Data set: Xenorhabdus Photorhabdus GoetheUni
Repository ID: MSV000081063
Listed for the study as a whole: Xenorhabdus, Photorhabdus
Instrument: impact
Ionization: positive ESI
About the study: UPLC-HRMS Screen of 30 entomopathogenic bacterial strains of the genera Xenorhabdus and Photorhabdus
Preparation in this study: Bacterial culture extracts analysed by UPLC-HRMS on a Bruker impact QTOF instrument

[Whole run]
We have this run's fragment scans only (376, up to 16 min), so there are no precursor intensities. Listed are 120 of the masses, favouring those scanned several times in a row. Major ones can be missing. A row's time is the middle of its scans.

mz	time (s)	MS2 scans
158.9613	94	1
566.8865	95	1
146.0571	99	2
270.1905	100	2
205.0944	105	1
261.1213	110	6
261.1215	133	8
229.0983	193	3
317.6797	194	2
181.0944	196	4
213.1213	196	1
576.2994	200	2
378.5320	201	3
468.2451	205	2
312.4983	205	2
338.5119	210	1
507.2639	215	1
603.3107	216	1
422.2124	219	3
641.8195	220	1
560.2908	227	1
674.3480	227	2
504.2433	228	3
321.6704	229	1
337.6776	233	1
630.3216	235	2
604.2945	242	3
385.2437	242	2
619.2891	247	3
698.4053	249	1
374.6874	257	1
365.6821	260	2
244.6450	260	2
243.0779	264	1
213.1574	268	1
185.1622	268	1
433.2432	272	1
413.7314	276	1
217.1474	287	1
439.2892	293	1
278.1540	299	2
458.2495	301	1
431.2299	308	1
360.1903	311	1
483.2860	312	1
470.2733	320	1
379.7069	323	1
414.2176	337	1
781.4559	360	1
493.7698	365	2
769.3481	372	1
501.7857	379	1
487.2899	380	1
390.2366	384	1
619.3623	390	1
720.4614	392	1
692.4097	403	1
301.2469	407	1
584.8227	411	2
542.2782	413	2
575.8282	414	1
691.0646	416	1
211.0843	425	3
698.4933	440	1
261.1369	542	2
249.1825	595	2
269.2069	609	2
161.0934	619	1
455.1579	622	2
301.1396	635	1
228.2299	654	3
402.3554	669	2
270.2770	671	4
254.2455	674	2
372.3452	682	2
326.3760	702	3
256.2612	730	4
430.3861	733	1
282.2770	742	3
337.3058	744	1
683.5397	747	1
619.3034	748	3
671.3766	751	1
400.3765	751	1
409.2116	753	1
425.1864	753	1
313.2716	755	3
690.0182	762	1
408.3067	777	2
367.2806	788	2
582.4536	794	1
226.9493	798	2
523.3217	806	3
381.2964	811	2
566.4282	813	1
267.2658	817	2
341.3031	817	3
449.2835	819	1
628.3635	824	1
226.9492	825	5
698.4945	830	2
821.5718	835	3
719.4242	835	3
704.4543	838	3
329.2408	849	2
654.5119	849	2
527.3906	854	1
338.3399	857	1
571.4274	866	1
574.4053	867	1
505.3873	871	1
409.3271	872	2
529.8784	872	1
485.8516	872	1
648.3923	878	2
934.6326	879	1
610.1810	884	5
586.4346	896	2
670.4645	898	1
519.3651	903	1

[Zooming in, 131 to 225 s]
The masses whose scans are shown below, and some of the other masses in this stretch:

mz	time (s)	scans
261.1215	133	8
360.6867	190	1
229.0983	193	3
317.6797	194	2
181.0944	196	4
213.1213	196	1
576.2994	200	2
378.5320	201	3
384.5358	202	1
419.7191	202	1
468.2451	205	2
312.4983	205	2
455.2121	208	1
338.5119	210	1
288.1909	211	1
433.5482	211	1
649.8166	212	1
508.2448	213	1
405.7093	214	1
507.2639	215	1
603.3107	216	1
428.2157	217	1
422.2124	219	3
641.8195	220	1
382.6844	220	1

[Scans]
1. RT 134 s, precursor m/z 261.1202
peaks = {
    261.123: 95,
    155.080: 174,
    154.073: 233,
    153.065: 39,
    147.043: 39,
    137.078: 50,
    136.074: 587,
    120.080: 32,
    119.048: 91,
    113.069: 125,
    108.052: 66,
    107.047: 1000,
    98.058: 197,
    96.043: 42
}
[M+H]+ of C14H16N2O3; probably cyclo(tyrosyl-prolyl), O=C1NC(Cc2ccc(O)cc2)C(=O)N2CCCC12 or a near isomer.
Peak assignments:
96.043 = C5H6NO+
98.058 = C5H8NO+
107.047 = C7H7O+
113.069 = C5H9N2O+
119.048 = C8H7O+
136.074 = C8H10NO+
155.080 = C7H11N2O2+
261.123 = C14H17N2O3+ precursor

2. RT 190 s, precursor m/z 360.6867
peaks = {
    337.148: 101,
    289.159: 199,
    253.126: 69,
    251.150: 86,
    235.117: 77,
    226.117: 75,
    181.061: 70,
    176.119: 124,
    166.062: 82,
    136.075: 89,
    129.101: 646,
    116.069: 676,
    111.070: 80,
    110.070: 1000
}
Small ions: 116.069 C5H10NO2+. No confident formula. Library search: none.

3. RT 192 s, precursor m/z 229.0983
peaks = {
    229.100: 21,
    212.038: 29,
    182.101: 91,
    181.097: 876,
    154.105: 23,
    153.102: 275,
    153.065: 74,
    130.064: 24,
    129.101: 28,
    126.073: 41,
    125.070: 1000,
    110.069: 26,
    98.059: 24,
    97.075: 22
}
Tentatively cyclo(methionylpropyl), CSCCC1NC(=O)C2CCCN2C1=O or a related isomer (C10H16N2O2S, [M+H]+).
Peak assignments:
125.070 = C6H9N2O+
153.065 = C7H9N2O2+
153.102 = C8H13N2O+
181.097 = C9H13N2O2+
229.100 = C10H17N2O2S+ precursor

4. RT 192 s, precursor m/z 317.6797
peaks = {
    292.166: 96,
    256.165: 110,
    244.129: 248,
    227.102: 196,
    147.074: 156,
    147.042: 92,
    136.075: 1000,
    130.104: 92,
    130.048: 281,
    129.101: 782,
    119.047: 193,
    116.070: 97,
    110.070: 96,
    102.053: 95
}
Small ions: 116.070 C5H10NO2+, 102.053 C4H8NO2+. No confident formula. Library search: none.

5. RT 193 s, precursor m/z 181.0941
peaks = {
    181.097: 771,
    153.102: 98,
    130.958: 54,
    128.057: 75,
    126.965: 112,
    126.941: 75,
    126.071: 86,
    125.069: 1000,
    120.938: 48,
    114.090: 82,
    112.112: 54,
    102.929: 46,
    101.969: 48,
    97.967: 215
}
Ion formula probably C9H13N2O2+. A better scan would help confirm this.
Peak assignments:
114.090 = C6H12NO+
125.069 = C6H9N2O+
153.102 = C8H13N2O+
181.097 = C9H13N2O2+ precursor

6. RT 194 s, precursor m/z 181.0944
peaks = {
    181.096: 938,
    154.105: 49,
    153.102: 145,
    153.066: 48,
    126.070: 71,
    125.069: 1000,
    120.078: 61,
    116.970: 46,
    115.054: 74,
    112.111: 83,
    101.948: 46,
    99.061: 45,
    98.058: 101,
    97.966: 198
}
Ion formula probably C9H13N2O2+. A better scan would help confirm this.
Peak assignments:
98.058 = C5H8NO+
120.078 = C8H10N+
125.069 = C6H9N2O+
153.102 = C8H13N2O+
181.096 = C9H13N2O2+ precursor

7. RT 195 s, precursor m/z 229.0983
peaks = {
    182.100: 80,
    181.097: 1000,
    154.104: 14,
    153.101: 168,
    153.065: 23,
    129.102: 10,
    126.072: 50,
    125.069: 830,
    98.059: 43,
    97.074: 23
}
Composition C10H17N2O2S+; not identified further.

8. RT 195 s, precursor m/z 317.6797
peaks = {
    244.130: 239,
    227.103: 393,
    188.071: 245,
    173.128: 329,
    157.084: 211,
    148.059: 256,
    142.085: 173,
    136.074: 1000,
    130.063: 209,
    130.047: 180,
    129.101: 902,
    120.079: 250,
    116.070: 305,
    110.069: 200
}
Small ions: 116.070 C5H10NO2+. No confident formula. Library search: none.

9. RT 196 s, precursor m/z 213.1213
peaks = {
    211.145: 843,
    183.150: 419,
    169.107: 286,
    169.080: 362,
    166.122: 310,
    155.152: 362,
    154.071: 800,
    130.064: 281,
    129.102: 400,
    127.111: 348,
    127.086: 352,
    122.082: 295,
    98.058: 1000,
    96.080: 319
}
No confident formula. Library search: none.

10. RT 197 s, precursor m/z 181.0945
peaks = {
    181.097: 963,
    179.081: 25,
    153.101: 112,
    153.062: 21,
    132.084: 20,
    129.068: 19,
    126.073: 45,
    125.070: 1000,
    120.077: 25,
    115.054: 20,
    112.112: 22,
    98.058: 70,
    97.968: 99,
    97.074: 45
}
Ion formula probably C9H13N2O2+. A better scan would help confirm this.
Peak assignments:
97.074 = C5H9N2+
98.058 = C5H8NO+
125.070 = C6H9N2O+
153.101 = C8H13N2O+
181.097 = C9H13N2O2+ precursor

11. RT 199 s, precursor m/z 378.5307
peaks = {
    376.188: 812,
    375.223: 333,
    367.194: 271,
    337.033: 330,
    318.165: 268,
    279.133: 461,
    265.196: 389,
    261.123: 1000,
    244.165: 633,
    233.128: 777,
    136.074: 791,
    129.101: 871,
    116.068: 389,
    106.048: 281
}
Small ions: 116.068 C5H10NO2+, 106.048 C3H8NO3+. No confident formula. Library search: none.

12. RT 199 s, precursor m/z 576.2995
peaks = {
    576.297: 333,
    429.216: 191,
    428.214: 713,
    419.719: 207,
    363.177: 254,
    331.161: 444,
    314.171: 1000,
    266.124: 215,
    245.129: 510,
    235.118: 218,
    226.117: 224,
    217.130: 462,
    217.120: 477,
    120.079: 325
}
Ion formula probably C28H42N5O8+. A better scan would help confirm this.
Peak assignments:
120.079 = C8H10N+
217.120 = C14H17O2+
217.130 = C13H17N2O+
226.117 = C10H16N3O3+
245.129 = C19H17+
576.297 = C28H42N5O8+ precursor

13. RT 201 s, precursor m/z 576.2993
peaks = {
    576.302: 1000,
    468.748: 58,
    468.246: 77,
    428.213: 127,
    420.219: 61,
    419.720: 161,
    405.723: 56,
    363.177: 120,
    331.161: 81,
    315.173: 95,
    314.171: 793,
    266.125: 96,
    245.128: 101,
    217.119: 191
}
Ion formula probably C28H42N5O8+. A better scan would help confirm this.
Peak assignments:
363.177 = C20H27O6+
420.219 = C20H30N5O5+
576.302 = C28H42N5O8+ precursor

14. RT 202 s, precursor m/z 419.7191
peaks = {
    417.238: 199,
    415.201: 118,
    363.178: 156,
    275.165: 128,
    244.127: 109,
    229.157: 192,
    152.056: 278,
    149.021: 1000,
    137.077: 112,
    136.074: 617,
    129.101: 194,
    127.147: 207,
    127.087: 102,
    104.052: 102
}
Small ions: 127.147 C9H19+. No confident formula. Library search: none.

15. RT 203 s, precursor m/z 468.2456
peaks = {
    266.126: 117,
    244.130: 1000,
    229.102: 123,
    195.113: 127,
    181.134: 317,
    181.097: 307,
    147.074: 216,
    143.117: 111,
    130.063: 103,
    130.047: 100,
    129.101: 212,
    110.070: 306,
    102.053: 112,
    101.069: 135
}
Small ions: 102.053 C4H8NO2+, 101.069 C4H9N2O+. Candidate ion formulas, none certain: C26H34N3O5+, score 0.17. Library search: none.

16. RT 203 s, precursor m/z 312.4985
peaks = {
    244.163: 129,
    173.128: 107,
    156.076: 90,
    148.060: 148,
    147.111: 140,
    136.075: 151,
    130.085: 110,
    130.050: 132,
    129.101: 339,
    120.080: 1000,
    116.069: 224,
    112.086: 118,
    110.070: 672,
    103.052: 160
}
No confident formula. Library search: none.

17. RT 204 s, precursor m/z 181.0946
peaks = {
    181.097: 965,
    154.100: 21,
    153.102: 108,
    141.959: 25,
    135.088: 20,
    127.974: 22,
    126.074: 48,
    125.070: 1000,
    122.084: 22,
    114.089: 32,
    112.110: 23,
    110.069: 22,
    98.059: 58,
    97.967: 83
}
Ion formula probably C9H13N2O2+. A better scan would help confirm this.
Peak assignments:
98.059 = C5H8NO+
125.070 = C6H9N2O+
153.102 = C8H13N2O+
181.097 = C9H13N2O2+ precursor

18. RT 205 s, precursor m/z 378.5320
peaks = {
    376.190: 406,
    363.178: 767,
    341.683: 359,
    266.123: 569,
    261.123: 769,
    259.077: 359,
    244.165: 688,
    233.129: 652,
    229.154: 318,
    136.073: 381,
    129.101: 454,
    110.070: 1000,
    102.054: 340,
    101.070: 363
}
Small ions: 102.054 C4H8NO2+, 101.070 C4H9N2O+. No confident formula. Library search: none.

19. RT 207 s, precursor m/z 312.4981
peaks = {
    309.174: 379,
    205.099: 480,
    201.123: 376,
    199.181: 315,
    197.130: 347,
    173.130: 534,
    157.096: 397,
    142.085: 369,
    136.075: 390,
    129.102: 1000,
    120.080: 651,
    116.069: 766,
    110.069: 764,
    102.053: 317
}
Small ions: 102.053 C4H8NO2+. No confident formula. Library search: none.

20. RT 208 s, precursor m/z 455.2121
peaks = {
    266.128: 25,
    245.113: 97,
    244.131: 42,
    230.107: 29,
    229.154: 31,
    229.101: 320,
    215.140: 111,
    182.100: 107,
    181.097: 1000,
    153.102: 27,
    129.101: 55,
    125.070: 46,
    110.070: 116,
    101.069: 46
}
Composition C20H31N4O8+; not identified further. A better scan would help confirm this.
Peak assignments:
101.069 = C4H9N2O+
110.070 = C5H8N3+
125.070 = C6H9N2O+
129.101 = C6H13N2O+
181.097 = C9H13N2O2+
215.140 = C15H19O+
244.131 = C15H18NO2+

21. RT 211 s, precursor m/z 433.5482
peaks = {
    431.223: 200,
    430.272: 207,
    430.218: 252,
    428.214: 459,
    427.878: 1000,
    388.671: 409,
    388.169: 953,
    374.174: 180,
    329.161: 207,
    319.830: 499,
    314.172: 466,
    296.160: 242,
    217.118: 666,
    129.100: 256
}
No confident formula. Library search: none.

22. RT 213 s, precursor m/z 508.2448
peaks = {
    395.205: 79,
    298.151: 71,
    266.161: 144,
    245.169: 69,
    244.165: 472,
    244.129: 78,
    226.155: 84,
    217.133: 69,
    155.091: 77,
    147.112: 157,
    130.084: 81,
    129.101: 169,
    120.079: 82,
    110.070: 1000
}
Likely formula C22H33N7O7 ([M+H]+, ion C22H34N7O7+). A better scan would help confirm this.
Peak assignments:
110.070 = C5H8N3+
120.079 = C8H10N+
129.101 = C6H13N2O+
130.084 = C6H12NO2+
147.112 = C6H15N2O2+
155.091 = C6H11N4O+
217.133 = C13H17N2O+
Chance of each structure for C22H33N7O7 [M+H]+:
CCC(C)C(NC(=O)CNC(=O)C1CCC(=O)N1)C(=O)NC(Cc1cnc[nH]1)C(=O)NC(C)C(=O)O (in silico) 17%
none of these 83%

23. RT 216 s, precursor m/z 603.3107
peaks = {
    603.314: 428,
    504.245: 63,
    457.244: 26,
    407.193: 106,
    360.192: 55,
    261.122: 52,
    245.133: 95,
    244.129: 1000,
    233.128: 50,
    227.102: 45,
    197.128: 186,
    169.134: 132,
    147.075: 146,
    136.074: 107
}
[M+H]+ of C29H42N6O8; probably CC(C)C(N)C(=O)N1CCCC1C(=O)NC(Cc1ccc(O)cc1)C(=O)N1CCCC1C(=O)NC(CCC(N)=O)C(=O)O or a near isomer.
Peak assignments:
136.074 = C8H10NO+
147.075 = C5H11N2O3+
169.134 = C9H17N2O+
197.128 = C10H17N2O2+
504.245 = C24H34N5O7+
603.314 = C29H43N6O8+ precursor

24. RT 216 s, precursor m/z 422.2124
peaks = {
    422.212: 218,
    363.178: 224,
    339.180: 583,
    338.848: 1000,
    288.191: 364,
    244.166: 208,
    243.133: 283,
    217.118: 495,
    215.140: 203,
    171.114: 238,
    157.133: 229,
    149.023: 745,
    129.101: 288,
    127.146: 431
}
Small ions: 127.146 C9H19+. No confident formula. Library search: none.

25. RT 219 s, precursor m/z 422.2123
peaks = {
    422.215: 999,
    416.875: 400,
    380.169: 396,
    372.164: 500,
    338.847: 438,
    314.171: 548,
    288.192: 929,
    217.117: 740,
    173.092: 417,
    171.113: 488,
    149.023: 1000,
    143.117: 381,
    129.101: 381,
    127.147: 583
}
Small ions: 127.147 C9H19+. No confident formula. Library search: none.

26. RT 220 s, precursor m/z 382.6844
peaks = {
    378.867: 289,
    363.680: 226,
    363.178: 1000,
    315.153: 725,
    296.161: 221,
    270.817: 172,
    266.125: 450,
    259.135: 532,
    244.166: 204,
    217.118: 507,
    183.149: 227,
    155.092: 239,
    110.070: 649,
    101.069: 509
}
Small ions: 101.069 C4H9N2O+. No confident formula. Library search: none.

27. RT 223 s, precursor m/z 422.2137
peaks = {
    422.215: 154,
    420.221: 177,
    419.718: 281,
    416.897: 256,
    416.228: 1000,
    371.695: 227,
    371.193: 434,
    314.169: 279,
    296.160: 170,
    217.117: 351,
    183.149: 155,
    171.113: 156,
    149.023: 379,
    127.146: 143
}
Small ions: 127.146 C9H19+. No confident formula. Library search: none.

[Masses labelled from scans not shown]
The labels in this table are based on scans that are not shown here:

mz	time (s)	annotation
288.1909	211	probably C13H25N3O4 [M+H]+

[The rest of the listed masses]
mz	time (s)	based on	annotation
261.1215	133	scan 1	likely cyclo(tyrosyl-prolyl) or an isomer, C14H16N2O3 [M+H]+
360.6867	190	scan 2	unknown
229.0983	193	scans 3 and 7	tentatively cyclo(methionylpropyl) or an isomer, C10H16N2O2S [M+H]+
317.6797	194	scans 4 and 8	unknown
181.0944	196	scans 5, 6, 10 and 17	tentatively C9H13N2O2+
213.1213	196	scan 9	unknown
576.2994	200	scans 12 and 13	tentatively C28H42N5O8+
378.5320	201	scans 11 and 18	unknown
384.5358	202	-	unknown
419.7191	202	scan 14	unknown
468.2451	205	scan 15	unknown
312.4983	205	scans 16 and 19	unknown
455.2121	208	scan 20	probably C20H31N4O8+
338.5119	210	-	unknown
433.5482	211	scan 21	unknown
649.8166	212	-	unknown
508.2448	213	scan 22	probably C22H33N7O7 [M+H]+
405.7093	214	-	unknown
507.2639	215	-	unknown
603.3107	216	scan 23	likely CC(C)C(N)C(=O)N1CCCC1C(=O)NC(Cc1ccc(O)cc1)C(=O)N1CCCC1C(=O)NC(CCC(N)=O)C(=O)O or an isomer, C29H42N6O8 [M+H]+
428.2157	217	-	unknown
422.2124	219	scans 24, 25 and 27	unknown
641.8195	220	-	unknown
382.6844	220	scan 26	unknown